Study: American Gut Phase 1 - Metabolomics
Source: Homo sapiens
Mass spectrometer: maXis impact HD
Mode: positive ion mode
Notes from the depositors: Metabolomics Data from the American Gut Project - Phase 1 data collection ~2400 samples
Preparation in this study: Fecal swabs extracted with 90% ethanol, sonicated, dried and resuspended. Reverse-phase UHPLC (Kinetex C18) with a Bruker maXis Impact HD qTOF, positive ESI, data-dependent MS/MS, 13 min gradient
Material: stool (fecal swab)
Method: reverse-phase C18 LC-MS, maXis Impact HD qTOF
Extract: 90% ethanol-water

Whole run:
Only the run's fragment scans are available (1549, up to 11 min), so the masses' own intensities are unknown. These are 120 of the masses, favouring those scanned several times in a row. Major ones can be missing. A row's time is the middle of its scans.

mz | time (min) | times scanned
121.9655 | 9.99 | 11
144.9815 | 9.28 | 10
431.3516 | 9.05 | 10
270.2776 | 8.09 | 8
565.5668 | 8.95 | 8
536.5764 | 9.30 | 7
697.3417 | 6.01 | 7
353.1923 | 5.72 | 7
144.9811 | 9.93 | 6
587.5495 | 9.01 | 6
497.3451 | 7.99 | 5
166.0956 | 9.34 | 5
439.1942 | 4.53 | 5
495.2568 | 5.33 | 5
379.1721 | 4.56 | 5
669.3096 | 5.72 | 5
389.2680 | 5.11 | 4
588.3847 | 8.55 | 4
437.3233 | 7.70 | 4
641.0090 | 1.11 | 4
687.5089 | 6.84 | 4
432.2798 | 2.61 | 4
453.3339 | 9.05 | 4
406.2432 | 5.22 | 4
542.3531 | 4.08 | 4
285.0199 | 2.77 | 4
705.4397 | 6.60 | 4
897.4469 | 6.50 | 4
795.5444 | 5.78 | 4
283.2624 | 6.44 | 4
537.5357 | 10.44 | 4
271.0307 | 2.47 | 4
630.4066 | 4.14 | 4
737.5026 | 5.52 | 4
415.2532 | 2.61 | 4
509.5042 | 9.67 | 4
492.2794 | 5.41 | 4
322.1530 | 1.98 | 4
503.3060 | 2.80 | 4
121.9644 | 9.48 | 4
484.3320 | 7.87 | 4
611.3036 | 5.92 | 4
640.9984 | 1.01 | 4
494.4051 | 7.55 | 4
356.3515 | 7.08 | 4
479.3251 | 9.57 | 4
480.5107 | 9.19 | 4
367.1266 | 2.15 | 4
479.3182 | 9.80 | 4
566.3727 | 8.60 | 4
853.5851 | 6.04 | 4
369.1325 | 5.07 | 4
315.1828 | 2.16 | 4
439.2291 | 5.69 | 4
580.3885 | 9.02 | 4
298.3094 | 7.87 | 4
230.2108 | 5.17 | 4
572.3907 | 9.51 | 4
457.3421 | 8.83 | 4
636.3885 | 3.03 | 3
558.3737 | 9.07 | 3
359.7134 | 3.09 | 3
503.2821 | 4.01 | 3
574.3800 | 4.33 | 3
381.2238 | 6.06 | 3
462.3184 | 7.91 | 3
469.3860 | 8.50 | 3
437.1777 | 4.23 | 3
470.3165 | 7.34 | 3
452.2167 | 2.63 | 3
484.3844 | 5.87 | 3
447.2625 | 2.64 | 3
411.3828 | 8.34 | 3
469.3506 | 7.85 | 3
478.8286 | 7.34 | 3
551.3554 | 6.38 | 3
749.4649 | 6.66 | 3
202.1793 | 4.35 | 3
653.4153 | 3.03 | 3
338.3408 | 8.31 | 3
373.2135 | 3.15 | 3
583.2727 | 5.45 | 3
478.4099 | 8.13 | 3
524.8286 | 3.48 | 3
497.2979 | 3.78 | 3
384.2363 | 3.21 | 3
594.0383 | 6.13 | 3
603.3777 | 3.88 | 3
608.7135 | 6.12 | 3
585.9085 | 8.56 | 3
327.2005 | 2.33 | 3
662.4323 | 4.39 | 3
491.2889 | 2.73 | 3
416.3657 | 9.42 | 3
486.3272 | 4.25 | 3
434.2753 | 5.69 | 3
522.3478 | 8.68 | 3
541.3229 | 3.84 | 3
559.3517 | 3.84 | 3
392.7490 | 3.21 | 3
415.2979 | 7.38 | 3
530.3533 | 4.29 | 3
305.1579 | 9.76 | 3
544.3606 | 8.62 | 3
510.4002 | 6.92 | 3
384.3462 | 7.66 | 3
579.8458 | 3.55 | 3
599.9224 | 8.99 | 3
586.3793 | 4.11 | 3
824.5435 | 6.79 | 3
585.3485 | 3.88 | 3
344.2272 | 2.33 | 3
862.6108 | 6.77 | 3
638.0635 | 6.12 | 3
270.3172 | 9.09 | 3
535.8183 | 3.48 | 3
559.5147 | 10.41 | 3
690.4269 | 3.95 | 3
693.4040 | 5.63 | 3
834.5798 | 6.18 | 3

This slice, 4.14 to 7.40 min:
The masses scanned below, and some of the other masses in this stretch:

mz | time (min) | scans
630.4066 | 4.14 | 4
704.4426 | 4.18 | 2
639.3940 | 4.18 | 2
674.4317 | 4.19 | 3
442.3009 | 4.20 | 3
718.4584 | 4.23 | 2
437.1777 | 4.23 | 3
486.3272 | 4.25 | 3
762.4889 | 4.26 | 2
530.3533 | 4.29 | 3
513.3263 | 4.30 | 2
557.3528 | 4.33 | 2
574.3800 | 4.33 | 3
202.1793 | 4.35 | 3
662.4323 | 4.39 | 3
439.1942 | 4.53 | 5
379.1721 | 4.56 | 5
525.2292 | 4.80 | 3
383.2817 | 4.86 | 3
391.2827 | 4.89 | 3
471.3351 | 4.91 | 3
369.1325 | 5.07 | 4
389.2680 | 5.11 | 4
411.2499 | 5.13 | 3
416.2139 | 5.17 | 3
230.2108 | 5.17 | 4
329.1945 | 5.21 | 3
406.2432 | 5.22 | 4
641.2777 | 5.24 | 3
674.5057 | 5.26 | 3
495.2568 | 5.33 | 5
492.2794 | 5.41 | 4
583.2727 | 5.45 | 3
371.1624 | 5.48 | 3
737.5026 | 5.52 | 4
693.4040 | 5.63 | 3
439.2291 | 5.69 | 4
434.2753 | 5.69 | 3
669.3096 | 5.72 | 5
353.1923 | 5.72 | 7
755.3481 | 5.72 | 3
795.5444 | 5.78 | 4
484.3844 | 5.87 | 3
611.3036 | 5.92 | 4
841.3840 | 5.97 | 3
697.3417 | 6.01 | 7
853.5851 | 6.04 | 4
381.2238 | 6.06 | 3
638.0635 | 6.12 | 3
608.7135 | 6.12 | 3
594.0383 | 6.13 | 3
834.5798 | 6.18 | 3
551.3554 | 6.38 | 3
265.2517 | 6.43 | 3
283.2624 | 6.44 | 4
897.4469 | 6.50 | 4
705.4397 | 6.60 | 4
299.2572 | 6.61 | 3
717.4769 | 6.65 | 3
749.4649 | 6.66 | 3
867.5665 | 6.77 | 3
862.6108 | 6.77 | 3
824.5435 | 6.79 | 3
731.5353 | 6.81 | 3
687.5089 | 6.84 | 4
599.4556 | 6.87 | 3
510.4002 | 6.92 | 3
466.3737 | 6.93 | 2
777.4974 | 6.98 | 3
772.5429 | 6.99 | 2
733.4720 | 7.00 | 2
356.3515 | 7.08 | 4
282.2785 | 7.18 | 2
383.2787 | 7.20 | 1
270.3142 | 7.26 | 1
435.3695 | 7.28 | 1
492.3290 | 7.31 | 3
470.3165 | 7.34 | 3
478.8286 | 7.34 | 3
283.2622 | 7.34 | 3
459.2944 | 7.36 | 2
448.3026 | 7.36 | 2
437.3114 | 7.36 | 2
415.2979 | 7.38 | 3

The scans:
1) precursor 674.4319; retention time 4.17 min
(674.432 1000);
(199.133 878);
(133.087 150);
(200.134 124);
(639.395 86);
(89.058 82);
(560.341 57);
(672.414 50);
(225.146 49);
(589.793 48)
Likely formula C31H60O14 ([M+NH4]+, ion C31H64NO14+). This scan alone may not settle the call. (p = 0.71).
Annotated peaks:
  199.133 = C11H19O3+
  560.341 = C28H50NO10+
  639.395 = C31H59O13+ loss of H2O + NH3
  674.432 = C31H64NO14+ (precursor)

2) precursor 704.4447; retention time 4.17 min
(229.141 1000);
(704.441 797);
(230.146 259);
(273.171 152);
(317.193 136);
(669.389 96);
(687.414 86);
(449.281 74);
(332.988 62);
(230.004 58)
Ion formula probably C32H66NO15+. This scan alone may not settle the call.

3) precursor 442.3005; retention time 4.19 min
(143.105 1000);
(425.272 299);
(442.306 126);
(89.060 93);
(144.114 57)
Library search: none. No formula scored well. Precursor loses NH3 to 425.272. Low-mass fragments fit 89.060 C4H9O2+.

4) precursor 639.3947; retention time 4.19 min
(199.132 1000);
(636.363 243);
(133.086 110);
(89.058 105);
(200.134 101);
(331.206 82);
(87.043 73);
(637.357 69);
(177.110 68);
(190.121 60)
Appears at about the same time as scan 1, and together they fit one molecule, C31H60O14, as [M+NH4]+ there and [M+H-H2O]+ here. From this scan alone: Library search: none. No formula scored well. Low-mass fragments fit 133.086 C6H13O3+, 87.043 C4H7O2+.

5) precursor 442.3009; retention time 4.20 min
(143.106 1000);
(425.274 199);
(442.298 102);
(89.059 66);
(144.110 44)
Likely CCCCCC(=O)OCCOCCOCCOCCOCCOCCOCCO (C20H40O9, [M+NH4]+). (p = 0.73). Likely class: Fatty Acyls.
Annotated peaks:
  89.059 = C4H9O2+ (piece *CCOCCO)
  143.106 = C8H15O2+ (piece *CCOC(=O)CCCCC)
  425.274 = C20H41O9+ loss of NH3
  442.298 = C20H44NO9+ (precursor)
Ranked candidates for C20H40O9 [M+NH4]+:
  0.73 CCCCCC(=O)OCCOCCOCCOCCOCCOCCOCCO
  0.27 other

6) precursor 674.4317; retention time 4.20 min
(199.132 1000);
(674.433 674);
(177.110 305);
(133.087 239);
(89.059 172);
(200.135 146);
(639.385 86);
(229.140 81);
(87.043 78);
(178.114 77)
Likely formula C31H60O14 ([M+NH4]+, ion C31H64NO14+). This scan alone may not settle the call. (p = 0.71).
Annotated peaks:
  89.059 = C4H9O2+
  133.087 = C6H13O3+
  199.132 = C11H19O3+
  674.433 = C31H64NO14+ (precursor)

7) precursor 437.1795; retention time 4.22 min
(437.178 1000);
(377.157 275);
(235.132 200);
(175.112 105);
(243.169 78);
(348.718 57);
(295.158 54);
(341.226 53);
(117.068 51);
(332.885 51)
Ion formula probably C20H30NaO9+. This scan alone may not settle the call.

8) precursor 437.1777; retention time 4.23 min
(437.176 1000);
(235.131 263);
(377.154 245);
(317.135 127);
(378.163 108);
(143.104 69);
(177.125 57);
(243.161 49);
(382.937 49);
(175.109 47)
Ion formula C20H30NaO9+; adduct and structure open. This scan alone may not settle the call. (p = 0.92).
Annotated peaks:
  175.109 = C10H16NaO+
  317.135 = C16H22NaO5+
  377.154 = C18H26NaO7+ loss of C2H4O2
  378.163 = C18H27NaO7+•
  437.176 = C20H30NaO9+ (precursor)

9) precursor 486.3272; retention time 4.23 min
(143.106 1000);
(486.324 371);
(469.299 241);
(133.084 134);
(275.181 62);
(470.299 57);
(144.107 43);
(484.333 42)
Ion formula probably C22H48NO10+. This ion alone may not settle the call. (p = 0.86).
Annotated peaks:
  143.106 = C8H15O2+
  469.299 = C22H45O10+ loss of NH3
  486.324 = C22H48NO10+ (precursor)

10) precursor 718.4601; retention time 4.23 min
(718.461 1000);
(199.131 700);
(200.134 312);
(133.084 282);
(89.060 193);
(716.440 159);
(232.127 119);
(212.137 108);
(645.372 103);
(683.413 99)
Ion formula probably C33H68NO15+. This scan alone may not settle the call.

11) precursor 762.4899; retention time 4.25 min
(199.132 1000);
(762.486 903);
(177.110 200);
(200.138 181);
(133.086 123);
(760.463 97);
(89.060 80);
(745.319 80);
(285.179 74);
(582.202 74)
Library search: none. No formula scored well. Low-mass fragments fit 89.060 C4H9O2+.

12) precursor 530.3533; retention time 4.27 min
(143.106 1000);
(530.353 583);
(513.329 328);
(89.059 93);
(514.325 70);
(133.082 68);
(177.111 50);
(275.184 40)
Ion formula probably C24H52NO11+. This scan alone may not settle the call. (p = 0.88).
Annotated peaks:
  89.059 = C4H9O2+
  143.106 = C8H15O2+
  275.184 = C14H27O5+
  530.353 = C24H52NO11+ (precursor)

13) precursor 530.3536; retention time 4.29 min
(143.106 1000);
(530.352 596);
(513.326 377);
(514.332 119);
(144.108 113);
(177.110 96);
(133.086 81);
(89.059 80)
Likely CCCCCC(=O)OCCOCCOCCOCCOCCOCCOCCOCCOCCO (C24H48O11, [M+NH4]+). (p = 0.72). Likely class: Fatty Acyls.
Annotated peaks:
  89.059 = C4H9O2+ (piece *CCOCCO)
  133.086 = C6H13O3+ (piece *CCOCCOCCO)
  143.106 = C8H15O2+ (piece *CCOC(=O)CCCCC)
  513.326 = C24H49O11+ loss of NH3
  530.352 = C24H52NO11+ (precursor)
Ranked candidates for C24H48O11 [M+NH4]+:
  0.72 CCCCCC(=O)OCCOCCOCCOCCOCCOCCOCCOCCOCCO
  0.28 other

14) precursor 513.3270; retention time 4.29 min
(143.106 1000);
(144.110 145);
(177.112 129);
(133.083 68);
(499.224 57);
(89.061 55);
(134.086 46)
Comes out with scan 13, and together they fit one molecule, C24H48O11, as [M+NH4]+ there and [M+H]+ here. So this ion is probably C24H49O11+.
Annotated peaks:
  143.106 = C8H15O2+

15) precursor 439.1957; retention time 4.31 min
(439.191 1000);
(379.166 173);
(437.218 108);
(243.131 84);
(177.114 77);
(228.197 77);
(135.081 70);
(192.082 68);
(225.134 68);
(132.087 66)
Ion formula probably C20H32NaO9+. This scan alone may not settle the call.

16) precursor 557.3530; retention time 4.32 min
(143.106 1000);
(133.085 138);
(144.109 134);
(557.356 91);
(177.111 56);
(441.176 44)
Ion formula C26H53O12+; adduct and structure open. This scan alone may not settle the call. (p = 0.96).
Annotated peaks:
  133.085 = C6H13O3+
  143.106 = C8H15O2+
  557.356 = C26H53O12+ (precursor)

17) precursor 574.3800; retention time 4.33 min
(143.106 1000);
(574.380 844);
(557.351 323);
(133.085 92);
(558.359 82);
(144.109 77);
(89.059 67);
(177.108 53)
Tentatively CCCCCC(=O)OCCOCCOCCOCCOCCOCCOCCOCCOCCOCCO (C26H52O12, [M+NH4]+). (p = 0.69). Likely class: Fatty Acyls.
Annotated peaks:
  89.059 = C4H9O2+
  133.085 = C6H13O3+
  143.106 = C8H15O2+
  557.351 = C26H53O12+ loss of NH3
  574.380 = C26H56NO12+ (precursor)
Ranked candidates for C26H52O12 [M+NH4]+:
  0.69 CCCCCC(=O)OCCOCCOCCOCCOCCOCCOCCOCCOCCOCCO
  0.04 CCC(C)(C)C(=O)OCCOCCOCCOCCOCCOCCOCCOCCOCCOCCO
  0.27 other

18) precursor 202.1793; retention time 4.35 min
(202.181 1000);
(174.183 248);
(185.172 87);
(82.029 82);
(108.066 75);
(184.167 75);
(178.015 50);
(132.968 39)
Ion formula probably C11H24NO2+.

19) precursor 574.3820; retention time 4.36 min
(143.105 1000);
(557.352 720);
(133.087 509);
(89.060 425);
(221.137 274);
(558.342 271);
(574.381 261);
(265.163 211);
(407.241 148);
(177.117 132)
Tentatively CCCCCC(=O)OCCOCCOCCOCCOCCOCCOCCOCCOCCOCCO (C26H52O12, [M+NH4]+). (p = 0.65). Likely class: Fatty Acyls. This scan alone may not settle the call.
Annotated peaks:
  89.060 = C4H9O2+
  143.105 = C8H15O2+
  221.137 = C10H21O5+
  265.163 = C12H25O6+
  557.352 = C26H53O12+ loss of NH3
  574.381 = C26H56NO12+ (precursor)
Ranked candidates for C26H52O12 [M+NH4]+:
  0.65 CCCCCC(=O)OCCOCCOCCOCCOCCOCCOCCOCCOCCOCCO
  0.03 CCC(C)(C)C(=O)OCCOCCOCCOCCOCCOCCOCCOCCOCCOCCO
  0.32 other

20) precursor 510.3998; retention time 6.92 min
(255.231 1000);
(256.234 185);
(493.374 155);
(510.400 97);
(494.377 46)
[M+NH4]+ of C26H52O8; a weak lead is CCCCCCCCCCCCCC(=O)OCCOCCOCCOCCOCCOCCO or something close to it. (p = 0.60). Likely class: Fatty Acyls.
Annotated peaks:
  255.231 = C16H31O2+
  493.374 = C26H53O8+ loss of NH3
  510.400 = C26H56NO8+ (precursor)

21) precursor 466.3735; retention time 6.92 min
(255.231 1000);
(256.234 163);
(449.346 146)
[M+NH4]+ of C24H48O7; a weak lead is CCCCCCCCCCCCCC(=O)OCCOCCOCCOCCOCCO or something close to it. (p = 0.67). Likely class: Fatty Acyls.
Annotated peaks:
  255.231 = C16H31O2+
  449.346 = C24H49O7+ loss of NH3

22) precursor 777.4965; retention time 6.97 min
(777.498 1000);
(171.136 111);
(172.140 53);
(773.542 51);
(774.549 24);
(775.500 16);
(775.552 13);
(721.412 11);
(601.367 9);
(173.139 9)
Ion formula C38H74NaO14+; adduct and structure open. This ion alone may not settle the call.

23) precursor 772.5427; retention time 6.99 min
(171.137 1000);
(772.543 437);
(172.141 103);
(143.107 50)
Likely CCCCCCCC(=O)OCCOCCOCCOCCOCCOCCOCCOCCOCCOCCOCCOC(=O)CCCCCCC (C38H74O14, [M+NH4]+). (p = 0.72). Likely class: Glycerolipids.
Annotated peaks:
  143.107 = C8H15O2+ (piece *OC(=O)CCCCCCC)
  171.137 = C10H19O2+ (piece *CCOC(=O)CCCCCCC)
  772.543 = C38H78NO14+ (precursor)
Ranked candidates for C38H74O14 [M+NH4]+:
  0.72 CCCCCCCC(=O)OCCOCCOCCOCCOCCOCCOCCOCCOCCOCCOCCOC(=O)CCCCCCC
  0.06 CCCCCCCC(=O)OCCOCCOCCOCCOCCOCCOCCOCCOCCOCCOCCOC(=O)C(CC)CCCC
  0.04 CCCCC(CC)C(=O)OCCOCCOCCOCCOCCOCCOCCOCCOCCOCCOCCOC(=O)C(CC)CCCC
  0.18 other

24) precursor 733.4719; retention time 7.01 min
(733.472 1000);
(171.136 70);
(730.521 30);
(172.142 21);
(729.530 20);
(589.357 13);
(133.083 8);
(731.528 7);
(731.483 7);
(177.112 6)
Ion formula C36H70NaO13+; adduct and structure open. This ion alone may not settle the call.

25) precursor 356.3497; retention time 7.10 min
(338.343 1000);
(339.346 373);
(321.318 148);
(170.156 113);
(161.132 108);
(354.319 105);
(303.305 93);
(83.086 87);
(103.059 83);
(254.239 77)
Ion formula C22H46NO2+; adduct and structure open. This scan alone may not settle the call. (p = 0.97).
Annotated peaks:
  83.086 = C6H11+
  161.132 = C12H17+
  303.305 = C22H39+ loss of 2 H2O + NH3
  338.343 = C22H44NO+ loss of H2O

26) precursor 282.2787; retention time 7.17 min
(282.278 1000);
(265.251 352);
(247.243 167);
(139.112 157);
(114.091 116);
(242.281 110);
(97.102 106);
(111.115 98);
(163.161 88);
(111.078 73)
Ion formula C18H36NO+; adduct and structure open.

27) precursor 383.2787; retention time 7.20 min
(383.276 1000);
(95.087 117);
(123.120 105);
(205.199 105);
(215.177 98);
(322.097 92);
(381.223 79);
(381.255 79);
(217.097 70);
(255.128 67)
Ion formula probably C22H39O5+. This scan alone may not settle the call.

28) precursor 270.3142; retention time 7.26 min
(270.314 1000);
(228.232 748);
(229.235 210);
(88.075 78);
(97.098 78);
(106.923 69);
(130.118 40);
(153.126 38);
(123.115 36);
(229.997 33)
Ion formula probably C18H40N+.

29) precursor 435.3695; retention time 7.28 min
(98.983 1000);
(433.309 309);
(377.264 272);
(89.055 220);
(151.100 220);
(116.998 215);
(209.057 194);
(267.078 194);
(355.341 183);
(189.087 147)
Ion formula C24H51O6+; adduct and structure open. This scan alone may not settle the call. Some main peaks are unassigned, so the spectrum may be mixed.

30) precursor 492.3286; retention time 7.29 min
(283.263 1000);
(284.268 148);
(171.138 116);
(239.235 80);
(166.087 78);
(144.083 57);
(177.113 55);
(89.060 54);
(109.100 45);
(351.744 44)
Ion formula probably C28H46NO6+. This scan alone may not settle the call. (p = 0.72).
Annotated peaks:
  109.100 = C8H13+
  171.138 = C10H19O2+
  283.263 = C18H35O2+

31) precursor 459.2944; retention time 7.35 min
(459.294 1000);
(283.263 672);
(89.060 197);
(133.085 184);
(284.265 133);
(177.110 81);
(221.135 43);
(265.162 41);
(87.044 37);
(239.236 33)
Ion formula probably C24H43O8+. This scan alone may not settle the call. (p = 0.75).
Annotated peaks:
  87.044 = C4H7O2+
  89.060 = C4H9O2+
  239.236 = C16H31O+
  283.263 = C18H35O2+

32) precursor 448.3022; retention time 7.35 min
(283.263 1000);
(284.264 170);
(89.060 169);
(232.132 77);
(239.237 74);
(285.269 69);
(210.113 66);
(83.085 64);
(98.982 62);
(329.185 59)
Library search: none. No formula scored well. Low-mass fragments fit 89.060 C4H9O2+, 83.085 C6H11+.

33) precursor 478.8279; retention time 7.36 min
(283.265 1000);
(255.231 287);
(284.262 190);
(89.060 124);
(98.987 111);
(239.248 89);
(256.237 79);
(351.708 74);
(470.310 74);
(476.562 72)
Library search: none. No formula scored well. Low-mass fragments fit 89.060 C4H9O2+.

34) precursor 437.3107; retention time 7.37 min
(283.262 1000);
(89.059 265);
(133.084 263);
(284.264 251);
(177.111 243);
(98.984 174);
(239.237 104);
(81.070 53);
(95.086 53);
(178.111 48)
Ion formula probably C22H45O8+. This scan alone may not settle the call. (p = 0.71).
Annotated peaks:
  81.070 = C6H9+
  89.059 = C4H9O2+
  95.086 = C7H11+
  239.237 = C16H31O+
  283.262 = C18H35O2+

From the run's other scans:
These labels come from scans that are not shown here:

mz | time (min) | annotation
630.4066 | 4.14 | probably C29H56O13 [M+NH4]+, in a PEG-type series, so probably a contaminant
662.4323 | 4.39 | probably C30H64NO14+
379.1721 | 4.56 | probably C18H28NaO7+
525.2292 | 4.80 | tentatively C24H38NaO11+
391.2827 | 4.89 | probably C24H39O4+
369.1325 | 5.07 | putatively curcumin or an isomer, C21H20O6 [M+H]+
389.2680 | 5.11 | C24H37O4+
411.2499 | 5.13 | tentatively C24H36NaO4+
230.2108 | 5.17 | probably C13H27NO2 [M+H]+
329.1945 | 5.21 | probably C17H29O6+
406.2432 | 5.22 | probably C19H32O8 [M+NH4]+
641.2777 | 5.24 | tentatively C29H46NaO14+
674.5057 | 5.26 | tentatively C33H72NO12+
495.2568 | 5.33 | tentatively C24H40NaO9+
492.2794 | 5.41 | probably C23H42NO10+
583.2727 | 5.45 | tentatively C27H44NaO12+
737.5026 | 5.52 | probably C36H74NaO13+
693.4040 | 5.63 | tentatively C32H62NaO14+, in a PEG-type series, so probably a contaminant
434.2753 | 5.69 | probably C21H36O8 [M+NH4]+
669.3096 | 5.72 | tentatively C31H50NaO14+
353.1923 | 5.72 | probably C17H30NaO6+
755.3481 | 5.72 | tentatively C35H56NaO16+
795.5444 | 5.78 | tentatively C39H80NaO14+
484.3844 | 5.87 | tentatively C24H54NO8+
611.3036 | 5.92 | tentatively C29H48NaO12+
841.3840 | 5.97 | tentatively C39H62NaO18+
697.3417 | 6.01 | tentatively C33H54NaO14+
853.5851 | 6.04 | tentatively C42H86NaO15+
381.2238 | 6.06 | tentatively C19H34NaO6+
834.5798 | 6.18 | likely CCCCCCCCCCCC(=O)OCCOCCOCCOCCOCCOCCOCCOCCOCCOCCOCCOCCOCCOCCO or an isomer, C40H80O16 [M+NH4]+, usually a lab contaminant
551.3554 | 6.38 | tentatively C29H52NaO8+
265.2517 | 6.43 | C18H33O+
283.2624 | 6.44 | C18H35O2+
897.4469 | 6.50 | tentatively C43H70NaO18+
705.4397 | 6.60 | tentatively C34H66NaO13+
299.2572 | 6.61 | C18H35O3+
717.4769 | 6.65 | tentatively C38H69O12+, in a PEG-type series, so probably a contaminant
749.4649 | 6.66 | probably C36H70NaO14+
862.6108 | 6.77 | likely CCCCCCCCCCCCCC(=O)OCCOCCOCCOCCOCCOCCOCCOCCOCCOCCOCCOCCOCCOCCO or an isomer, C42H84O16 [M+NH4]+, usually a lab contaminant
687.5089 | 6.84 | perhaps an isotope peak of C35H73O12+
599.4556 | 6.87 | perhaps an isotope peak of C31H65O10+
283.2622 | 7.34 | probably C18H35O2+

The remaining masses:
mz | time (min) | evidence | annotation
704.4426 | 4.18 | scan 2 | tentatively C32H66NO15+, in a PEG-type series, so probably a contaminant
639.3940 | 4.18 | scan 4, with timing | probably [M+H-H2O]+ of the molecule that gives 674.4317 (C31H60O14), in a PEG-type series, so probably a contaminant
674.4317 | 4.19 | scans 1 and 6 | probably C31H60O14 [M+NH4]+, in a PEG-type series, so probably a contaminant
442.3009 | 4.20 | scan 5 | likely CCCCCC(=O)OCCOCCOCCOCCOCCOCCOCCO, C20H40O9 [M+NH4]+, usually a lab contaminant
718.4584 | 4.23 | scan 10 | tentatively C33H68NO15+, in a PEG-type series, so probably a contaminant
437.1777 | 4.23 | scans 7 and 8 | tentatively C20H30NaO9+
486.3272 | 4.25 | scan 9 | tentatively C22H48NO10+, in a PEG-type series, so probably a contaminant
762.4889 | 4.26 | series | probably an ethoxylated polymer, in a series 44.026 Da apart in neutral mass
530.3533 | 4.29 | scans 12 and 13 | likely CCCCCC(=O)OCCOCCOCCOCCOCCOCCOCCOCCOCCO, C24H48O11 [M+NH4]+, usually a lab contaminant
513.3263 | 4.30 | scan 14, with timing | probably [M+H]+ of the molecule that gives 530.3533 (likely CCCCCC(=O)OCCOCCOCCOCCOCCOCCOCCOCCOCCO), usually a lab contaminant
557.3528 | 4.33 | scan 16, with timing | probably [M+H]+ of the molecule that gives 574.3800 (tentatively CCCCCC(=O)OCCOCCOCCOCCOCCOCCOCCOCCOCCOCCO), usually a lab contaminant
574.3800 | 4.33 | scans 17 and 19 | tentatively CCCCCC(=O)OCCOCCOCCOCCOCCOCCOCCOCCOCCOCCO, C26H52O12 [M+NH4]+, usually a lab contaminant
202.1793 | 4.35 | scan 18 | tentatively C11H24NO2+
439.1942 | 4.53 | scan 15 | tentatively C20H32NaO9+
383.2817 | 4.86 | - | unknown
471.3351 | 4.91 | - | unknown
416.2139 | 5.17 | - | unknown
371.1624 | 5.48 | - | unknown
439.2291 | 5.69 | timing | probably [M+Na]+ of the molecule that gives 434.2753 (C21H36O8)
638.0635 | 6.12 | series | probably an ethoxylated polymer, in a series 44.026 Da apart in neutral mass
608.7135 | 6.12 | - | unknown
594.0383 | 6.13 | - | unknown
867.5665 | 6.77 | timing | probably [M+Na]+ of the molecule that gives 862.6108 (C42H84O16), usually a lab contaminant
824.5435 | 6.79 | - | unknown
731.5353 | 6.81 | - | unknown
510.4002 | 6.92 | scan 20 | tentatively CCCCCCCCCCCCCC(=O)OCCOCCOCCOCCOCCOCCO or an isomer, C26H52O8 [M+NH4]+, usually a lab contaminant
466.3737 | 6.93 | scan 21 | tentatively CCCCCCCCCCCCCC(=O)OCCOCCOCCOCCOCCO or an isomer, C24H48O7 [M+NH4]+, usually a lab contaminant
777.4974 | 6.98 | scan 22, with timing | probably [M+Na]+ of the molecule that gives 772.5429 (C38H74O14), usually a lab contaminant
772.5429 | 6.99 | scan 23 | likely CCCCCCCC(=O)OCCOCCOCCOCCOCCOCCOCCOCCOCCOCCOCCOC(=O)CCCCCCC, C38H74O14 [M+NH4]+, usually a lab contaminant
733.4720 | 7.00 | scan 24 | probably C36H70NaO13+
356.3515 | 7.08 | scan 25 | probably C22H46NO2+
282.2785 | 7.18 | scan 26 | probably C18H36NO+
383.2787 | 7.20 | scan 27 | tentatively C22H39O5+
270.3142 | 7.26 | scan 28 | tentatively C18H40N+
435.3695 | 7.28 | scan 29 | probably C24H51O6+ (the spectrum may be mixed)
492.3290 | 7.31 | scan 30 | tentatively C28H46NO6+
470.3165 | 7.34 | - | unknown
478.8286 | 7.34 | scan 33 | unknown
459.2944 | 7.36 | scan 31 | tentatively C24H43O8+
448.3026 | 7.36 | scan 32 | unknown
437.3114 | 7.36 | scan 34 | tentatively C22H45O8+, in a PEG-type series, so probably a contaminant
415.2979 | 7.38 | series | probably an ethoxylated polymer, in a series 44.026 Da apart in neutral mass

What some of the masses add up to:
- At 4.19 min, 2 masses probably come from one molecule, C31H60O14, in a PEG-type series, so probably a contaminant: 674.4317 [M+NH4]+ and 639.3940 [M+H-H2O]+.
- At 4.29 min, 2 masses probably come from one molecule, likely CCCCCC(=O)OCCOCCOCCOCCOCCOCCOCCOCCOCCO (C24H48O11), usually a lab contaminant: 530.3533 [M+NH4]+ and 513.3263 [M+H]+.
- At 4.33 min, 2 masses probably come from one molecule, tentatively CCCCCC(=O)OCCOCCOCCOCCOCCOCCOCCOCCOCCOCCO (C26H52O12), usually a lab contaminant: 574.3800 [M+NH4]+ and 557.3528 [M+H]+.
- At 5.69 min, 2 masses probably come from one molecule, C21H36O8: 434.2753 [M+NH4]+ and 439.2291 [M+Na]+.
- At 6.77 min, 2 masses probably come from one molecule, likely CCCCCCCCCCCCCC(=O)OCCOCCOCCOCCOCCOCCOCCOCCOCCOCCOCCOCCOCCOCCO or an isomer (C42H84O16), usually a lab contaminant: 862.6108 [M+NH4]+ and 867.5665 [M+Na]+.
- At 6.99 min, 2 masses probably come from one molecule, likely CCCCCCCC(=O)OCCOCCOCCOCCOCCOCCOCCOCCOCCOCCOCCOC(=O)CCCCCCC (C38H74O14), usually a lab contaminant: 772.5429 [M+NH4]+ and 777.4974 [M+Na]+.